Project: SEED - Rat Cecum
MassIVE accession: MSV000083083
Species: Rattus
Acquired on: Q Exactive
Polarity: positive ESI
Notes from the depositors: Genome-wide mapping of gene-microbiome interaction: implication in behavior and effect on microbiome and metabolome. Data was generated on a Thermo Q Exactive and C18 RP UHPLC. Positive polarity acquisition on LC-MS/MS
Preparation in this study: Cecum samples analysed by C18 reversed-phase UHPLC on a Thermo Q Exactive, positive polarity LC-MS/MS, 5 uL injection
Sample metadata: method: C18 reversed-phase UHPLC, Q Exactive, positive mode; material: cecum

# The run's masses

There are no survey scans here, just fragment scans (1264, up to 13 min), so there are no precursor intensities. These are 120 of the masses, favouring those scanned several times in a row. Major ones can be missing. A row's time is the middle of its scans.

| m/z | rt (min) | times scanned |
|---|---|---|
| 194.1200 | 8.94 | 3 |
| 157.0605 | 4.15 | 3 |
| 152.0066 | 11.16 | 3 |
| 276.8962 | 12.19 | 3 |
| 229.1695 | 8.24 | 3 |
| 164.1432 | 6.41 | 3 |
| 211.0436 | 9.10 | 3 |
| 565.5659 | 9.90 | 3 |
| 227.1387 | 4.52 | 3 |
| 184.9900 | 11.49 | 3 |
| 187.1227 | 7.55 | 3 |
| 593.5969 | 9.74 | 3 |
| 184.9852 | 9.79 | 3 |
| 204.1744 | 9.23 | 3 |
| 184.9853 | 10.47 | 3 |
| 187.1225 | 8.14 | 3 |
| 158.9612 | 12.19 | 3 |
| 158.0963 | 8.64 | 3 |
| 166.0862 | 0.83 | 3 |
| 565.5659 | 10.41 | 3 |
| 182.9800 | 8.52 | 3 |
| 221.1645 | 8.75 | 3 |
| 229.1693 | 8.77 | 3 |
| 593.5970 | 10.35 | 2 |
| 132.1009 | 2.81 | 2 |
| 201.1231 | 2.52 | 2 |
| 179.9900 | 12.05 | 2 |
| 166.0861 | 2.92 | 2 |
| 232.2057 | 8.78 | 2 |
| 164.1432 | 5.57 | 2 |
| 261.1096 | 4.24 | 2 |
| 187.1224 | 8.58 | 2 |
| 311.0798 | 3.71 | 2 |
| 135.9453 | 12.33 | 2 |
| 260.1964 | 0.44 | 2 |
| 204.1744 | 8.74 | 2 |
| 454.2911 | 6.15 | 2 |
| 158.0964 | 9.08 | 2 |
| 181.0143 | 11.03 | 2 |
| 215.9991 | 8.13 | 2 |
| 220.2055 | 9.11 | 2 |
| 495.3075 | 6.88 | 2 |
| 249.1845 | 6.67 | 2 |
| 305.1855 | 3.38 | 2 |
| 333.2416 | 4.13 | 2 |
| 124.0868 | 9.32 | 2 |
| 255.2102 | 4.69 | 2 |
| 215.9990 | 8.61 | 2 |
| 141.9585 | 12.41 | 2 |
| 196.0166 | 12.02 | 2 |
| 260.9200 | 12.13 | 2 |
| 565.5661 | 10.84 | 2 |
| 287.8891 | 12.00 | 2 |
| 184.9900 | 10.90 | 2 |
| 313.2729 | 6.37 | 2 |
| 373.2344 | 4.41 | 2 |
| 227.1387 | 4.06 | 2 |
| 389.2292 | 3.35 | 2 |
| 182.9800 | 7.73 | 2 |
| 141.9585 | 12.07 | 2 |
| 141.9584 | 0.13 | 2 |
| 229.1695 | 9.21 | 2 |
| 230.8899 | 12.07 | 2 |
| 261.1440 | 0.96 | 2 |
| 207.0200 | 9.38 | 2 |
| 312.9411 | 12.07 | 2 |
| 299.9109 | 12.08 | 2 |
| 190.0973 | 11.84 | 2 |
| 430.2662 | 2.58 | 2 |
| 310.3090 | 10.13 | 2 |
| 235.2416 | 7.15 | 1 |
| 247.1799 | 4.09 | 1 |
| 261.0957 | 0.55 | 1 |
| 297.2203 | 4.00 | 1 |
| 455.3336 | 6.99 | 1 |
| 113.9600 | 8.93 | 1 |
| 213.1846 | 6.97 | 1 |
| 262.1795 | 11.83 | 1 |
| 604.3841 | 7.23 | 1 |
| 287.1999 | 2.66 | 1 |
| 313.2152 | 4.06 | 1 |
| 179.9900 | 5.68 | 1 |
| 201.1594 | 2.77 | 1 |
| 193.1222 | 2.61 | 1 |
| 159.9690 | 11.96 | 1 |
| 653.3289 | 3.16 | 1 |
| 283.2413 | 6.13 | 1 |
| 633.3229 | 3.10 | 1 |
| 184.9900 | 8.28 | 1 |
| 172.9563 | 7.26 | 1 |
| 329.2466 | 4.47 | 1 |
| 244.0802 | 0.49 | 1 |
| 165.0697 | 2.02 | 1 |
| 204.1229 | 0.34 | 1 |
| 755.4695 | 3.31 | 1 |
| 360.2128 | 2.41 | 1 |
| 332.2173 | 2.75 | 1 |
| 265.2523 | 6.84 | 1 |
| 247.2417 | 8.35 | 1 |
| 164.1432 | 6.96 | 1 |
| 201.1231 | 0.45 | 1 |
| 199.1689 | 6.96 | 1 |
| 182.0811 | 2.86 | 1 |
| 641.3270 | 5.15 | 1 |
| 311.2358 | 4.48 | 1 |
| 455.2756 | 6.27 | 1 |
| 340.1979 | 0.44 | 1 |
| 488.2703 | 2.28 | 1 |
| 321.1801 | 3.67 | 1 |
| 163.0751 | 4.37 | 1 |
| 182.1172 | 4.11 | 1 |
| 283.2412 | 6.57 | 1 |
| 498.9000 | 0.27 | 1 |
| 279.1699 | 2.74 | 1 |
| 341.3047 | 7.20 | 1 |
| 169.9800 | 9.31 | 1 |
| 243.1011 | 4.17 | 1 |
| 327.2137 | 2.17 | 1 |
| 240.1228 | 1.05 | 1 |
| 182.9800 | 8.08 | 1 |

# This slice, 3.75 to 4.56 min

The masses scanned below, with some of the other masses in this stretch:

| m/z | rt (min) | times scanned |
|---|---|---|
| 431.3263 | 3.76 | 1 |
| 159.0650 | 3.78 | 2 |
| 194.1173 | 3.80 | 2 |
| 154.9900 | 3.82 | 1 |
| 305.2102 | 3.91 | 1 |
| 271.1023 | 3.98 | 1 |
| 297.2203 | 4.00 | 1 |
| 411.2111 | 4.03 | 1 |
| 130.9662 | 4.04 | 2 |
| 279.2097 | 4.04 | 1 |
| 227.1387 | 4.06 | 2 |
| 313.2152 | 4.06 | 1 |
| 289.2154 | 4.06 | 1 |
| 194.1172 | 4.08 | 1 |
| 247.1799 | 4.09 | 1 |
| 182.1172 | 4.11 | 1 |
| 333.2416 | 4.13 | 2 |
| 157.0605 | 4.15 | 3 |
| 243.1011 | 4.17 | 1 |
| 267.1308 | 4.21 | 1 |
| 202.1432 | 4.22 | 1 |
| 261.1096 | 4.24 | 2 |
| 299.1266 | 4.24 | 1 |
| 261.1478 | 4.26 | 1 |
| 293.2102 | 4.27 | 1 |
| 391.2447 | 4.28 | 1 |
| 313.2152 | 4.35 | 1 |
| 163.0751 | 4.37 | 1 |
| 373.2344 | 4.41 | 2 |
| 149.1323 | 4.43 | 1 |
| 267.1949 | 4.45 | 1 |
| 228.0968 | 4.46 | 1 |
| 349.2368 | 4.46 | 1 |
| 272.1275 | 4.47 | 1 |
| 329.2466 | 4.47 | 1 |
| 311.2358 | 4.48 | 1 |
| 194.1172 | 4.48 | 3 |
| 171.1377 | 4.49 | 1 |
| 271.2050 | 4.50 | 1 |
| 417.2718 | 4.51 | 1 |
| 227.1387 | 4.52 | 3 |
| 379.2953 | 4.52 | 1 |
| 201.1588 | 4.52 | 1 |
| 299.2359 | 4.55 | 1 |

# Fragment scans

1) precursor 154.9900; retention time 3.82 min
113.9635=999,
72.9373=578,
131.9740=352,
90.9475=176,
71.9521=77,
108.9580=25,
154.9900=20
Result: Likely inorganic or metal-containing ion. (p = 0.80)

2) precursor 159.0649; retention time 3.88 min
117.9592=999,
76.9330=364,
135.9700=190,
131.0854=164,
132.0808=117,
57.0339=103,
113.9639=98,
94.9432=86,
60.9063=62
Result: Likely inorganic or metal-containing ion. (p = 0.80)

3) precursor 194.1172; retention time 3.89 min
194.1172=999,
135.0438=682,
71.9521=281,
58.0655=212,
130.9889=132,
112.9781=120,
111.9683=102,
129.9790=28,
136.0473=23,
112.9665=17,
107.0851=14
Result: Ion C11H16NO2+, likely [M]+ of C11H16NO2; structure open. (p = 0.81).
Peak formulas, by exact mass:
  58.0655 C3H8N+
  135.0438 C8H7O2+
  194.1172 C11H16NO2+ (precursor)
Possible structures for C11H16NO2 [M]+ (probability):
  (4-carboxyphenyl)methyl-trimethylazanium, C[N+](C)(C)Cc1ccc(C(=O)O)cc1 0.48
  (3-carboxyphenyl)methyl-trimethylazanium, C[N+](C)(C)Cc1cccc(C(=O)O)c1 0.03
  other 0.49

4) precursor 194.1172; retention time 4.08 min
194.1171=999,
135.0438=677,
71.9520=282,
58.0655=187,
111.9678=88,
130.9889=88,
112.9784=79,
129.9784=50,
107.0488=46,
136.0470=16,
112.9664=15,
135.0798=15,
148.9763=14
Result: Ion C11H16NO2+, likely [M]+ of C11H16NO2; structure open. (p = 0.81).
Peak formulas, by exact mass:
  58.0655 C3H8N+
  107.0488 C7H7O+
  135.0438 C8H7O2+
  194.1171 C11H16NO2+ (precursor)
Possible structures for C11H16NO2 [M]+ (probability):
  (4-carboxyphenyl)methyl-trimethylazanium, C[N+](C)(C)Cc1ccc(C(=O)O)cc1 0.48
  (3-carboxyphenyl)methyl-trimethylazanium, C[N+](C)(C)Cc1cccc(C(=O)O)c1 0.03
  other 0.49

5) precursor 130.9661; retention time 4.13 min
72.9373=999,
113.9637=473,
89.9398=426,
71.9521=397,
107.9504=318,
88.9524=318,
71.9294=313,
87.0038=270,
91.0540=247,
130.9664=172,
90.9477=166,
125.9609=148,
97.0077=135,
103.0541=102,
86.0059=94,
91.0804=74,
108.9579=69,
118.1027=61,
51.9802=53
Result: Likely inorganic or metal-containing ion. (p = 0.80)

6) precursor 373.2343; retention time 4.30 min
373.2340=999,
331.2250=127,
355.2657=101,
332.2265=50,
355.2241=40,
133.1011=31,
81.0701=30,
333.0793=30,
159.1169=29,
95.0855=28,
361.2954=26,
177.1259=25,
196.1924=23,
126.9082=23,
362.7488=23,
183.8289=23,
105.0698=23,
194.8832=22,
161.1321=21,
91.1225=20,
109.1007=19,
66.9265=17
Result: Ion C21H34NaO4+, likely [M+Na]+ of C21H34O4; structure open.

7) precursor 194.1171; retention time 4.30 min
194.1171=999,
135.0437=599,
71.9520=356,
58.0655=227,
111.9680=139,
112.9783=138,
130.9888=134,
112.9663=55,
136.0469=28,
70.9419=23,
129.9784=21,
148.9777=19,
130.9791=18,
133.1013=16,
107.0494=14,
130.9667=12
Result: Ion C11H16NO2+, likely [M]+ of C11H16NO2; structure open. (p = 0.81).
Peak formulas, by exact mass:
  58.0655 C3H8N+
  135.0437 C8H7O2+
  194.1171 C11H16NO2+ (precursor)
Possible structures for C11H16NO2 [M]+ (probability):
  (4-carboxyphenyl)methyl-trimethylazanium, C[N+](C)(C)Cc1ccc(C(=O)O)cc1 0.48
  (3-carboxyphenyl)methyl-trimethylazanium, C[N+](C)(C)Cc1cccc(C(=O)O)c1 0.03
  other 0.49

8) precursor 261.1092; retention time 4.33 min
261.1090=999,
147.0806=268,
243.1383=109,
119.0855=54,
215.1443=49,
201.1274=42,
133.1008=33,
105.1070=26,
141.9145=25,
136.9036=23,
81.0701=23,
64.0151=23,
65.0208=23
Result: Ion C13H18NaO4+, likely [M+Na]+ of C13H18O4; structure open. A better scan would help confirm this. (p = 0.71).
Peak formulas, by exact mass:
  81.0701 C6H9+
  119.0855 C9H11+
  133.1008 C10H13+
  147.0806 C10H11O+
  261.1090 C13H18NaO4+ (precursor)

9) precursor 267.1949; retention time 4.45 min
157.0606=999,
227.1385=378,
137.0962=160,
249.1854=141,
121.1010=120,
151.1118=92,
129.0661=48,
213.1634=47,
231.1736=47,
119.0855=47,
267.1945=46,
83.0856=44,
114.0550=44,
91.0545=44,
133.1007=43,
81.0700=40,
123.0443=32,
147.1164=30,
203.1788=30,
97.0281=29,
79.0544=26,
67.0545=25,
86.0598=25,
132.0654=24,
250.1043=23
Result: Ion formula probably C16H27O3+. Much of the strong signal is not assigned to this ion.

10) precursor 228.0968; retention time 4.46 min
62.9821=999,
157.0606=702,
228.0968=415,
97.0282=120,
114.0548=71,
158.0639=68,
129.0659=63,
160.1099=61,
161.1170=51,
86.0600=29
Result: Fragments with one fitting formula: 161.1170 C8H17O3+, 157.0606 C6H9N2O3+, 129.0659 C5H9N2O2+, 114.0548 C5H8NO2+, 97.0282 C5H5O2+.

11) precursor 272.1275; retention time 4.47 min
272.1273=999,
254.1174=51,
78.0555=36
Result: Ion formula C16H18NO3+; adduct and structure open. A better scan would help confirm this. (p = 0.97).
Peak formulas, by exact mass:
  78.0555 C2H8NO2+
  254.1174 C16H16NO2+
  272.1273 C16H18NO3+ (precursor)
Possible structures for C16H17NO3 [M+H]+ (probability):
  O=C(O)CCC1=C2c3ccccc3CCN2C(=O)CC1 0.15
  CN1CC23c4c5cccc4OC2C(=O)CCC3(O)C1C5 0.05
  Normorphine, Oc1ccc2c3c1OC1C(O)C=CC4C(C2)NCCC341 0.04
  other 0.76

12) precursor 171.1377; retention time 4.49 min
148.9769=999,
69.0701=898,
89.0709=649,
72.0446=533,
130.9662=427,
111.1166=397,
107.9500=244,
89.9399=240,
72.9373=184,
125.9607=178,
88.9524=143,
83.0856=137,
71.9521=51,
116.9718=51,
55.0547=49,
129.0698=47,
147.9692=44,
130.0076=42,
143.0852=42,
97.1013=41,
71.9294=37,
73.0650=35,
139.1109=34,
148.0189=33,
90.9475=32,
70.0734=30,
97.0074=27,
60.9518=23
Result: Ion formula C10H19O2+; adduct and structure open. Much of the strong signal is not assigned to this ion.

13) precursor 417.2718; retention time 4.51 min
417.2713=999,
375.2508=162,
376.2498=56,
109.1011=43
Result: Ion formula probably C22H38N2NaO4+. (p = 0.59).
Peak formulas, by exact mass:
  109.1011 C8H13+
  375.2508 C21H36NaO4+
  417.2713 C22H38N2NaO4+ (precursor)

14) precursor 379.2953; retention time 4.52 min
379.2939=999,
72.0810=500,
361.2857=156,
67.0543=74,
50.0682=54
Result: Ion formula probably C22H39N2O3+. A better scan would help confirm this. (p = 0.78).
Peak formulas, by exact mass:
  67.0543 C5H7+
  72.0810 C4H10N+
  361.2857 C22H37N2O2+
  379.2939 C22H39N2O3+ (precursor)

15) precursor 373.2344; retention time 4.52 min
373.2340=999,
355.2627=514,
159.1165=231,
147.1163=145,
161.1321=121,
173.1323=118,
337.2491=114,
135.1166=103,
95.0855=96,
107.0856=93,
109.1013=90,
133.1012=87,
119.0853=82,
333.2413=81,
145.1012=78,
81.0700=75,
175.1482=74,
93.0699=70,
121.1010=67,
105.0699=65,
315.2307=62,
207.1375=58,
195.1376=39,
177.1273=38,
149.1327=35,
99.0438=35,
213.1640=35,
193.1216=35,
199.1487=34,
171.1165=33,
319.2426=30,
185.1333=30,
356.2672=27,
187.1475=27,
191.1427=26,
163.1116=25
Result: Ion formula probably C21H34NaO4+. (p = 0.50).
Peak formulas, by exact mass:
  81.0700 C6H9+
  93.0699 C7H9+
  95.0855 C7H11+
  99.0438 C5H7O2+
  105.0699 C8H9+
  107.0856 C8H11+
  109.1013 C8H13+
  119.0853 C9H11+
  121.1010 C9H13+
  133.1012 C10H13+
  135.1166 C10H15+
  145.1012 C11H13+
  147.1163 C11H15+
  149.1327 C11H17+
  159.1165 C12H15+
  161.1321 C12H17+
  163.1116 C11H15O+
  171.1165 C13H15+
  173.1323 C13H17+
  175.1482 C13H19+
  177.1273 C12H17O+
  187.1475 C14H19+
  191.1427 C13H19O+
  193.1216 C12H17O2+
  195.1376 C12H19O2+
  199.1487 C15H19+
  207.1375 C13H19O2+
  213.1640 C16H21+
  315.2307 C21H31O2+
  333.2413 C21H33O3+
  373.2340 C21H34NaO4+ (precursor)
Possible structures for C21H34O4 [M+Na]+ (probability):
  Tetrahydrocorticosterone, CC12CC(O)C3C(CCC4CC(O)CCC43C)C1CCC2C(=O)CO 0.38
  other 0.62

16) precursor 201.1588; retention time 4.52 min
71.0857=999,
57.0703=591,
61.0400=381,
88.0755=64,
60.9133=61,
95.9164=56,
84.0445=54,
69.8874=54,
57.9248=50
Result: Ion C10H21N2O2+, likely [M+H]+ of C10H20N2O2; structure open. (p = 0.89).
Peak formulas, by exact mass:
  57.0703 C4H9+
  71.0857 C5H11+
  84.0445 C4H6NO+
  88.0755 C4H10NO+

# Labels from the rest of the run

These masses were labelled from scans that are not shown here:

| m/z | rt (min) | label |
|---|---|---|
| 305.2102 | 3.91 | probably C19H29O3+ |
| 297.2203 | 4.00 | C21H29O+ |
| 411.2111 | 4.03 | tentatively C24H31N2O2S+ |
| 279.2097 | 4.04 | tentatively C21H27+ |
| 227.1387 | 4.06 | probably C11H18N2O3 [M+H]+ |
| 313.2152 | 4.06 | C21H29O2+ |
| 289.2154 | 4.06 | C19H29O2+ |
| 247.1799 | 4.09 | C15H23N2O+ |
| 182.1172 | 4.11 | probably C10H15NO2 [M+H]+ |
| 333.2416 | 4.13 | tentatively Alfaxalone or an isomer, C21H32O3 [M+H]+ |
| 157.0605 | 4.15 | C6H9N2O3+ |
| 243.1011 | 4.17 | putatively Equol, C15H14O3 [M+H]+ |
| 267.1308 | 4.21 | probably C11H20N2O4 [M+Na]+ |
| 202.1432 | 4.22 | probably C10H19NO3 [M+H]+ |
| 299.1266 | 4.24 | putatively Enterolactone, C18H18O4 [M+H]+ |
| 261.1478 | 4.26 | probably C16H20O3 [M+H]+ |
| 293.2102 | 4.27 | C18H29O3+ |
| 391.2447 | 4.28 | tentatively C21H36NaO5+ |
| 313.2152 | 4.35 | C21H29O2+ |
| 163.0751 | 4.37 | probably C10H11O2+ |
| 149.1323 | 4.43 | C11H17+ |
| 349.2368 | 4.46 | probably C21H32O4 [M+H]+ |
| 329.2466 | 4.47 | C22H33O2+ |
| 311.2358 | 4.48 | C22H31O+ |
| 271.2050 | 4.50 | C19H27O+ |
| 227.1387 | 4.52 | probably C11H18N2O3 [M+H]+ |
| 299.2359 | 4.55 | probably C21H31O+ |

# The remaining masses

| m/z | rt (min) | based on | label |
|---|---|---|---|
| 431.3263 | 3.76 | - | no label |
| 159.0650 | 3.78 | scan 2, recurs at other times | probably an inorganic or metal-containing ion (perhaps background, or a peak's tail) |
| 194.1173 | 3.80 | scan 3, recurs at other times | probably C11H16NO2 [M]+ (perhaps background, or a peak's tail) |
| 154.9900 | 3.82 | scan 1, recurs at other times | probably an inorganic or metal-containing ion (perhaps background, or a peak's tail) |
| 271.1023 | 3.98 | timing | probably [M+2Na-H]+ of the molecule that gives 227.1387 (C11H18N2O3) |
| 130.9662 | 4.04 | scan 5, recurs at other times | probably an inorganic or metal-containing ion (perhaps background, or a peak's tail) |
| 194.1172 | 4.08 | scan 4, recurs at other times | probably C11H16NO2 [M]+ (perhaps background, or a peak's tail) |
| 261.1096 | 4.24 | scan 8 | probably C13H18O4 [M+Na]+ |
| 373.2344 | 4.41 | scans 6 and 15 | probably C21H34O4 [M+Na]+ |
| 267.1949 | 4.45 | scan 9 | tentatively C16H27O3+ (the spectrum may be mixed) |
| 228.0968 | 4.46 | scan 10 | no label |
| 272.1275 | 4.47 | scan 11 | probably C16H18NO3+ |
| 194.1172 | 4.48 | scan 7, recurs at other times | probably C11H16NO2 [M]+ (perhaps background, or a peak's tail) |
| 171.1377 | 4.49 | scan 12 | probably C10H19O2+ (the spectrum may be mixed) |
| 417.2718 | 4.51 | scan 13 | tentatively C22H38N2NaO4+ |
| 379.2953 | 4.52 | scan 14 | tentatively C22H39N2O3+ |
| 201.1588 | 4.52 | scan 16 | probably C10H20N2O2 [M+H]+ |

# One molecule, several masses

- At 4.06 min, 2 masses probably come from one molecule, C11H18N2O3: 227.1387 [M+H]+ and 271.1023 [M+2Na-H]+.